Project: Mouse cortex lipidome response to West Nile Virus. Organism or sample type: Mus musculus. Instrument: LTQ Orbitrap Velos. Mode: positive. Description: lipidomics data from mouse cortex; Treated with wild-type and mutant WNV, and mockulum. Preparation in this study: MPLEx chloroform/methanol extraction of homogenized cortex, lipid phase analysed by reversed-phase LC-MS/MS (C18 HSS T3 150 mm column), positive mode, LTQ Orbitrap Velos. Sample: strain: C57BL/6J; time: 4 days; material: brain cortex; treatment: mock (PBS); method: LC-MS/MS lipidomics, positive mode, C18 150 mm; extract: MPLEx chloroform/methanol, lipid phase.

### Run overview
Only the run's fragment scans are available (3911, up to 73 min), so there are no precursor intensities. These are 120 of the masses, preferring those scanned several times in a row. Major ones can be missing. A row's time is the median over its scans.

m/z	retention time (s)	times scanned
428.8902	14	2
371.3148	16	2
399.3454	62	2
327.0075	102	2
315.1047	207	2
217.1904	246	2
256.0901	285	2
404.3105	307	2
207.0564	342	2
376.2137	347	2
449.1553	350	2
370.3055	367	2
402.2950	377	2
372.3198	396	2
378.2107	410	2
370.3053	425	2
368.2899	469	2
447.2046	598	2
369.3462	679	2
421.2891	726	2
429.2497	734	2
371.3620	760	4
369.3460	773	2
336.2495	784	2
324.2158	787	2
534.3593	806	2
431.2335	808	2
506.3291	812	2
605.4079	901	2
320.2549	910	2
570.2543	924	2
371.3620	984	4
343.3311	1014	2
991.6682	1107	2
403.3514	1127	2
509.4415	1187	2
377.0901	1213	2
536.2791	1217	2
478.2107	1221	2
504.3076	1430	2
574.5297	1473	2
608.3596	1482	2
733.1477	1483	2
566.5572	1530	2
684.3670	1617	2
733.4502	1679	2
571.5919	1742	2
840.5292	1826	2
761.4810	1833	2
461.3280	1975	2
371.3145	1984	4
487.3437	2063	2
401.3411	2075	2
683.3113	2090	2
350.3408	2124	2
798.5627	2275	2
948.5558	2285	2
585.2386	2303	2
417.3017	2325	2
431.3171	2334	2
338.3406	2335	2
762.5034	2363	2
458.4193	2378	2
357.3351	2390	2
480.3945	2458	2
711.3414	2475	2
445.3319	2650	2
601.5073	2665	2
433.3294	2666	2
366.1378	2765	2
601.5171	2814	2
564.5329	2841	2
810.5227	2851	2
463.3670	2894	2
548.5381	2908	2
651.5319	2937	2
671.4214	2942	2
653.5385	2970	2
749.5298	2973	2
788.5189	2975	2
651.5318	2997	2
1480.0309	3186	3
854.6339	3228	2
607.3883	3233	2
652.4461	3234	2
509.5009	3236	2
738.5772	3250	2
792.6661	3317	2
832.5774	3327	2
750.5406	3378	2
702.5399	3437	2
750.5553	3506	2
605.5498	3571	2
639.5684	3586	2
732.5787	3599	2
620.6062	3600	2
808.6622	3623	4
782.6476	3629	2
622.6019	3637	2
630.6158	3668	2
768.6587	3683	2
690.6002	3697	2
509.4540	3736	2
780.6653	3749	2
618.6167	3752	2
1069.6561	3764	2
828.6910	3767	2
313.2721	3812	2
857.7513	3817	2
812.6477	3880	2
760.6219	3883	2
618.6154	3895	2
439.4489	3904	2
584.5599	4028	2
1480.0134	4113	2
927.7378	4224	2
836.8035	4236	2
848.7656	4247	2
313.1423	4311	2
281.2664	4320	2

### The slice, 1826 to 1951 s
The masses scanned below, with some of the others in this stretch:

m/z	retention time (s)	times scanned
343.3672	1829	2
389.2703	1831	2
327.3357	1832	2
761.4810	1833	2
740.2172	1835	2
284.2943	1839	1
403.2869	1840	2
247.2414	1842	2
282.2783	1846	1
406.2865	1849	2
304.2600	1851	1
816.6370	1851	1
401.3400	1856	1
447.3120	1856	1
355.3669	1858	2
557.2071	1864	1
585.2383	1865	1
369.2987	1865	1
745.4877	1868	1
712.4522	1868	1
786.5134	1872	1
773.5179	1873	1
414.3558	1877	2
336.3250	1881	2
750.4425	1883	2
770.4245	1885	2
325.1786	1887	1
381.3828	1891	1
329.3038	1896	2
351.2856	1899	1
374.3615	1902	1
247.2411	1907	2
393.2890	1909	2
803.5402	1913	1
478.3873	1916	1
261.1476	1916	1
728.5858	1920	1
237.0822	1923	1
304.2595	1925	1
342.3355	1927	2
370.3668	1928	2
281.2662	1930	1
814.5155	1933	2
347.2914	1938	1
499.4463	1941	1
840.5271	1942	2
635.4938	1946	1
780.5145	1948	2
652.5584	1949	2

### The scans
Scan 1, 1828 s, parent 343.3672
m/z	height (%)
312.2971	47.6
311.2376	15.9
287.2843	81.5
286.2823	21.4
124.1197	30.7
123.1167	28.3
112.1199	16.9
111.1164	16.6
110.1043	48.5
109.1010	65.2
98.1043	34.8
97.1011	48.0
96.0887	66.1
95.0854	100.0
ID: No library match. Formula: undetermined. By mass alone: 123.1167 C9H15+, 111.1164 C8H15+, 109.1010 C8H13+, 97.1011 C7H13+, 95.0854 C7H11+.

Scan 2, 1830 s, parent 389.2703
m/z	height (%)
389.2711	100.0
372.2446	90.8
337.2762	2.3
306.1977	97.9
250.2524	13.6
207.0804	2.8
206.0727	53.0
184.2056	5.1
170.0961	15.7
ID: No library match. Tentative formulas, best first: C24H38ClN2+ 0.42. Precursor loses NH3 to 372.2446. By mass alone: 170.0961 C12H12N+.

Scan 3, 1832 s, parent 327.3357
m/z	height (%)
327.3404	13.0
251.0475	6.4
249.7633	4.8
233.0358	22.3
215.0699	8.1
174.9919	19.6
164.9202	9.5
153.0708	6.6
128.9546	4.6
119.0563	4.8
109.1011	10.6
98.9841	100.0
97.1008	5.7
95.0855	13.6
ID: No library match. Formula: undetermined. By mass alone: 109.1011 C8H13+, 97.1008 C7H13+, 95.0855 C7H11+.

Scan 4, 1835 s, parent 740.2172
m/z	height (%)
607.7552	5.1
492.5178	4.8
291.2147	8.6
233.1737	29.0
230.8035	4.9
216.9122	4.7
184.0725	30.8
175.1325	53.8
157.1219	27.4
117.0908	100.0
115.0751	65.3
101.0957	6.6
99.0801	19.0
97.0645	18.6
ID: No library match. Tentative formulas, best first: C36H38NO16+ 0.51. If right, neutral C36H34O16, [M+NH4]+. Assuming C36H38NO16+: peaks explained: 233.1737 C12H25O4+, 175.1325 C9H19O3+, 157.1219 C9H17O2+, 117.0908 C6H13O2+, 115.0751 C6H11O2+, 101.0957 C6H13O+, 99.0801 C6H11O+, 97.0645 C6H9O+.

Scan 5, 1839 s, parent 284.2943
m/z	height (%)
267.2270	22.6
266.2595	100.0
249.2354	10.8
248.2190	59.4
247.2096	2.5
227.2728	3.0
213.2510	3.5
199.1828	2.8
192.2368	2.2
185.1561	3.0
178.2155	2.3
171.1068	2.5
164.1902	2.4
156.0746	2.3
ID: Ion formula probably C18H38NO+.

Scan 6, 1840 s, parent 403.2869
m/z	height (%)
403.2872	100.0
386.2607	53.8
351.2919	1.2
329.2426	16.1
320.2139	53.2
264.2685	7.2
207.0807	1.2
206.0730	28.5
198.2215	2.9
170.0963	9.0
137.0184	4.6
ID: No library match. Tentative formulas, best first: C25H40ClN2+ 0.29. Precursor loses NH3 to 386.2607. By mass alone: 170.0963 C12H12N+.

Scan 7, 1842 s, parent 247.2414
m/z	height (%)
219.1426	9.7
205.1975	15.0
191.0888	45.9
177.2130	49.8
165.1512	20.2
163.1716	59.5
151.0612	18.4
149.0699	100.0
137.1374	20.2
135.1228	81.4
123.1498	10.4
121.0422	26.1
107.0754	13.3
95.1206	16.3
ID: Composition C18H31+; not identified further. A better scan would help confirm this. Much of the strong signal is not assigned to this ion.

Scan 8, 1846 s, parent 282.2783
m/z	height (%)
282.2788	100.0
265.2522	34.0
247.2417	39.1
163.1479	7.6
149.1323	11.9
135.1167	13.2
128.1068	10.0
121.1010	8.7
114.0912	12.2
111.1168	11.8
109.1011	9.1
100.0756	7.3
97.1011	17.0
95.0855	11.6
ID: Tentatively the lipid FA 18:1 amide (C18H35NO, [M+H]+).
Peak assignments:
95.0855: C7H11+ loss of C11H25NO
97.1011: C7H13+ loss of C11H23NO
100.0756: C5H10NO+ loss of C13H26
109.1011: C8H13+ loss of C10H23NO
111.1168: C8H15+ loss of C10H21NO
114.0912: C6H12NO+ loss of C12H24
121.1010: C9H13+
128.1068: C7H14NO+ loss of C11H22
135.1167: C10H15+
149.1323: C11H17+
247.2417: C18H31+ loss of H2O + NH3
265.2522: C18H33O+ loss of NH3
282.2788: C18H36NO+ (precursor)

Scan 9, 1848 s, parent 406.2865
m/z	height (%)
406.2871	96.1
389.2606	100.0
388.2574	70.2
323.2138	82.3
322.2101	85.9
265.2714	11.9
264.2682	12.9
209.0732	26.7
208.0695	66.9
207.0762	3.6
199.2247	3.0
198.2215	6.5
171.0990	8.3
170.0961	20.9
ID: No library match. Formula: undetermined. Precursor loses NH3 to 389.2606. By mass alone: 170.0961 C12H12N+.

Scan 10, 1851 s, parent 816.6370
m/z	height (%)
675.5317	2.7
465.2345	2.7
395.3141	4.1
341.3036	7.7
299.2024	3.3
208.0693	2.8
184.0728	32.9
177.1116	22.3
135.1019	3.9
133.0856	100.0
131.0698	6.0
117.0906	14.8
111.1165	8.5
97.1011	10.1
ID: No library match. Formula: undetermined. By mass alone: 111.1165 C8H15+, 97.1011 C7H13+.

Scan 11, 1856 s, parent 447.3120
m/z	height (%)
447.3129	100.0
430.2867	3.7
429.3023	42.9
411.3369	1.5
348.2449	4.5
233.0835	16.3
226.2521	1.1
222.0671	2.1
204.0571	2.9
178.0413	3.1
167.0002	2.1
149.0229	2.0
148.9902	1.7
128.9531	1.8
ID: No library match. Tentative formulas, best first: C27H44ClN2O+ 0.42. Precursor loses H2O to 429.3023.

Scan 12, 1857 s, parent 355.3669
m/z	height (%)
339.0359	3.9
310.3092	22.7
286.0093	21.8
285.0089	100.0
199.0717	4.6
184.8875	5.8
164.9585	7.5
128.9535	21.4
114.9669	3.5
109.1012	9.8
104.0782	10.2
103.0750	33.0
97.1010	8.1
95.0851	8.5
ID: Likely siloxane background ion.

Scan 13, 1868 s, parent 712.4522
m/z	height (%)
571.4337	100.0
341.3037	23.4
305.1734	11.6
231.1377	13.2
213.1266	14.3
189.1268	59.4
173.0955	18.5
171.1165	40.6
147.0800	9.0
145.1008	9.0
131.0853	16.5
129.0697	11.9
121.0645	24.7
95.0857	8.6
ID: Ion formula probably C38H67NO9P+.
Peak assignments:
95.0857: C7H11+
121.0645: C8H9O+
129.0697: C10H9+
131.0853: C10H11+
145.1008: C11H13+
147.0800: C10H11O+
171.1165: C13H15+
173.0955: C12H13O+
189.1268: C13H17O+
213.1266: C15H17O+
231.1377: C15H19O2+
305.1734: C18H25O4+
341.3037: C21H41O3+
571.4337: C36H59O5+ loss of C2H8NO4P

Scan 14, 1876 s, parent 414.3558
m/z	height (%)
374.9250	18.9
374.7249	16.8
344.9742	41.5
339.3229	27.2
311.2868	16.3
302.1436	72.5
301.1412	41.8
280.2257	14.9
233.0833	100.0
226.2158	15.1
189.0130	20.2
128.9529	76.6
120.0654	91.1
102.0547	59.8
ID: Ion formula probably C24H48NO4+.

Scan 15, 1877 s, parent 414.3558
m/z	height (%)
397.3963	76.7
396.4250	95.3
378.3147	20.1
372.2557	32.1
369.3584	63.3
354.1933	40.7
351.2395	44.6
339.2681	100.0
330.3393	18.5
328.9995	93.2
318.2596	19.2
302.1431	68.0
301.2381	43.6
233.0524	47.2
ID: Ion formula probably C24H48NO4+.

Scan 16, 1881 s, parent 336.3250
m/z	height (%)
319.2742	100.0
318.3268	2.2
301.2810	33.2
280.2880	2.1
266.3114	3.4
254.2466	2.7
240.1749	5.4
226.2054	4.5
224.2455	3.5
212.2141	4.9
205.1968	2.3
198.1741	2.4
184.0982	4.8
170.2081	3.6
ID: Composition C22H42NO+; not identified further. A better scan would help confirm this. Much of the strong signal is not assigned to this ion.

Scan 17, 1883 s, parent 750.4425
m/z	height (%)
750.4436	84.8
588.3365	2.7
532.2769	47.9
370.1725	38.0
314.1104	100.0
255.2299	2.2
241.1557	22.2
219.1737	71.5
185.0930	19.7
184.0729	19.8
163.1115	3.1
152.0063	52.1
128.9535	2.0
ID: Ion C44H61N3NaO6+, likely [M+Na]+ of C44H61N3O6; structure open.
Structure candidates for C44H61N3O6 [M+Na]+, most likely first:
CC(C)(C)c1cc(Cn2c(=O)n(Cc3cc(C(C)(C)C)c(O)c(C(C)(C)C)c3)c(=O)n(Cc3cc(C(C)(C)C)c(O)c(C(C)(C)C)c3)c2=O)ccc1O, p=0.24
CCCCc1cc(O)ccc1Cn1c(=O)n(Cc2cc(CCCC)c(O)c(CCCC)c2)c(=O)n(Cc2cc(CCCC)c(O)c(CCCC)c2)c1=O, p=0.03
not listed, p=0.73
Peak assignments:
152.0063: C3H3N3NaO3+
185.0930: C11H14NaO+
219.1737: C15H23O+
241.1557: C15H22NaO+
314.1104: C14H17N3NaO4+
370.1725: C18H25N3NaO4+
532.2769: C29H39N3NaO5+
750.4436: C44H61N3NaO6+ (precursor)

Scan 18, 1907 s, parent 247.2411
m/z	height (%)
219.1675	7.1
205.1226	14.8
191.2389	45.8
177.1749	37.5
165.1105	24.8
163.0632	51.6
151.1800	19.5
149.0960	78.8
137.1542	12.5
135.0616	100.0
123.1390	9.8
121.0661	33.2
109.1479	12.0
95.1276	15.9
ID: Composition C18H31+; not identified further. A better scan would help confirm this. Much of the strong signal is not assigned to this ion.

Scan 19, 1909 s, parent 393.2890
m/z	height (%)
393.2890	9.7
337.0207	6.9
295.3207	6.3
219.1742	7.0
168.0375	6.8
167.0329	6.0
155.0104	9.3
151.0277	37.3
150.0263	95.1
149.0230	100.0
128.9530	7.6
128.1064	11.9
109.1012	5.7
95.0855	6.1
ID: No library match. Formula: undetermined. By mass alone: 109.1012 C8H13+, 95.0855 C7H11+.

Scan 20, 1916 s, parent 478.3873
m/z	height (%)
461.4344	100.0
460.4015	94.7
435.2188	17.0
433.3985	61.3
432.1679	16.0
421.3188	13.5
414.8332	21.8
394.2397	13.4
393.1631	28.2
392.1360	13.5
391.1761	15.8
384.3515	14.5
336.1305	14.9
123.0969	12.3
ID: Ion formula probably C29H52NO4+. Much of the strong signal is not assigned to this ion.

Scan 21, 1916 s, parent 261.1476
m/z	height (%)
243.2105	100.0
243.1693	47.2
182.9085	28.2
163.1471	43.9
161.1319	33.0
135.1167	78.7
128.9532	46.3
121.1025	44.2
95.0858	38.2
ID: Ion formula probably C16H21O3+.

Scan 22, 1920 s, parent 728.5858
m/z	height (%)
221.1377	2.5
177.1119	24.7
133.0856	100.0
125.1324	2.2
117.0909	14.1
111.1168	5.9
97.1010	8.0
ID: [M+NH4]+ of C38H78O11; a weak lead is CCCCCCCCCCCCCCCCCCOCCOCCOCCOCCOCCOCCOCCOCCOCCOCCO or something close to it.
Peak assignments:
97.1010: C7H13+
111.1168: C8H15+
117.0909: C6H13O2+

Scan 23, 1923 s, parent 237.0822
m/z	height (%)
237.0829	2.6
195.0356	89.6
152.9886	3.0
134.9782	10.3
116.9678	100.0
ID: Likely inorganic or metal-containing ion.

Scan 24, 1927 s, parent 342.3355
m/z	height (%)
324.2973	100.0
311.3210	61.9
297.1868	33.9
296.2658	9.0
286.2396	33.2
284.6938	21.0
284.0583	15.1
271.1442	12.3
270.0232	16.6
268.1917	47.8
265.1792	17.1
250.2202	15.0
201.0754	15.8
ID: Ion formula probably C21H44NO2+. Much of the strong signal is not assigned to this ion.

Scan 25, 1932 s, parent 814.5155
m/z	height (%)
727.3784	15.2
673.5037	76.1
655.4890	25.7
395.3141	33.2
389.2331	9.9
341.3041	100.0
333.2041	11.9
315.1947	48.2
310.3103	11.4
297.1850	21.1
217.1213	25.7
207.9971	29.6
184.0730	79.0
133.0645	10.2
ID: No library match. Formula: undetermined.

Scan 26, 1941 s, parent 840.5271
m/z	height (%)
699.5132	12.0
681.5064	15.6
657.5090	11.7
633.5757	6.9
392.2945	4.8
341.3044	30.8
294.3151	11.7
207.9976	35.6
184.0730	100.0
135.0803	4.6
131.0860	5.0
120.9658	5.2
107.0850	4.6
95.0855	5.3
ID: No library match. Formula: undetermined. Precursor loses C2H8NO4P to 699.5132. By mass alone: 95.0855 C7H11+.

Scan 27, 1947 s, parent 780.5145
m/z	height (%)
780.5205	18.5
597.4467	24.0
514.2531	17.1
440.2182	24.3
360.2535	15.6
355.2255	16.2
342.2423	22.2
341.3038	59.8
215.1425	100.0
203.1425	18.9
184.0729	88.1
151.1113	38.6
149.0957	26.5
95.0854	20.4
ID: Ion formula probably C43H75NO9P+.
Peak assignments:
95.0854: C7H11+
149.0957: C10H13O+
151.1113: C10H15O+
184.0729: C5H15NO4P+
203.1425: C14H19O+
215.1425: C15H19O+
341.3038: C21H41O3+
342.2423: C22H32NO2+
360.2535: C22H34NO3+
440.2182: C22H35NO6P+
514.2531: C25H41NO8P+
597.4467: C31H66O8P+ loss of C12H9NO
780.5205: C43H75NO9P+ (precursor)

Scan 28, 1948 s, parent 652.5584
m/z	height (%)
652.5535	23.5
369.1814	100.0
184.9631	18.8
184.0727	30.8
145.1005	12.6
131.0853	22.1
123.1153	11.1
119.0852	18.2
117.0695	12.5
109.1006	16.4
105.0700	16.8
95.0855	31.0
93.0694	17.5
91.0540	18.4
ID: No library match. Formula: undetermined. By mass alone: 145.1005 C11H13+, 131.0853 C10H11+, 119.0852 C9H11+, 117.0695 C9H9+, 109.1006 C8H13+, 105.0700 C8H9+, 95.0855 C7H11+, 93.0694 C7H9+, 91.0540 C7H7+. Possible markers: 91.0540 (benzyl or tropylium).

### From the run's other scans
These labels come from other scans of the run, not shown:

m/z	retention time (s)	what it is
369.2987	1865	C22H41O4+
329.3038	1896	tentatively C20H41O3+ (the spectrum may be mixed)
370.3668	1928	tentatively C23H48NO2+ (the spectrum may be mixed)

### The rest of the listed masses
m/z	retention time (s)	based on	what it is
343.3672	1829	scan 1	unknown
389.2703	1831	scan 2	unknown
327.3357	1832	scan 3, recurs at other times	unknown (perhaps background, or a peak's tail)
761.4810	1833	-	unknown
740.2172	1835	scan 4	unknown
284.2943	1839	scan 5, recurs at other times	tentatively C18H38NO+ (perhaps background, or a peak's tail)
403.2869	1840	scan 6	unknown
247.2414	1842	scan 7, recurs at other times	probably C18H31+ (the spectrum may be mixed) (perhaps background, or a peak's tail)
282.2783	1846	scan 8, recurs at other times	tentatively FA 18:1 amide, C18H35NO [M+H]+, usually a lab contaminant (perhaps background, or a peak's tail)
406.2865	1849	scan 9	unknown
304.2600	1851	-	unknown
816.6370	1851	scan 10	unknown
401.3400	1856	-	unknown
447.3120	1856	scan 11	unknown
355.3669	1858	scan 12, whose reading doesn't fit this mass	unknown
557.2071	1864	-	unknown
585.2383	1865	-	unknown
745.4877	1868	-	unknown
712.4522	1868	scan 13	tentatively C38H67NO9P+
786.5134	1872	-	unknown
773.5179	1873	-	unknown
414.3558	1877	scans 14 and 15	tentatively C24H48NO4+
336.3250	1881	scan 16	probably C22H42NO+ (the spectrum may be mixed)
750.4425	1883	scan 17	probably C44H61N3O6 [M+Na]+
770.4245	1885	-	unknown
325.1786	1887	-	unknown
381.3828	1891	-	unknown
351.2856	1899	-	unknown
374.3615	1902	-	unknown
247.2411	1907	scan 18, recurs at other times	probably C18H31+ (the spectrum may be mixed) (perhaps background, or a peak's tail)
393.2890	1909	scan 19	unknown
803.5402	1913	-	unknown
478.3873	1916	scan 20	tentatively C29H52NO4+ (the spectrum may be mixed)
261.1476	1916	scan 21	tentatively C16H21O3+
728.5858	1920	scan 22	tentatively CCCCCCCCCCCCCCCCCCOCCOCCOCCOCCOCCOCCOCCOCCOCCOCCO or an isomer, C38H78O11 [M+NH4]+, usually a lab contaminant
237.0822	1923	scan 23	probably an inorganic or metal-containing ion
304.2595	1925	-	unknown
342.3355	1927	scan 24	tentatively C21H44NO2+ (the spectrum may be mixed)
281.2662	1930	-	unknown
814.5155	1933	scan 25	unknown
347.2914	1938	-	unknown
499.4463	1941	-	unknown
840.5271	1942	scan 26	unknown
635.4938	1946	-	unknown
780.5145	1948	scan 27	tentatively C43H75NO9P+
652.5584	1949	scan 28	unknown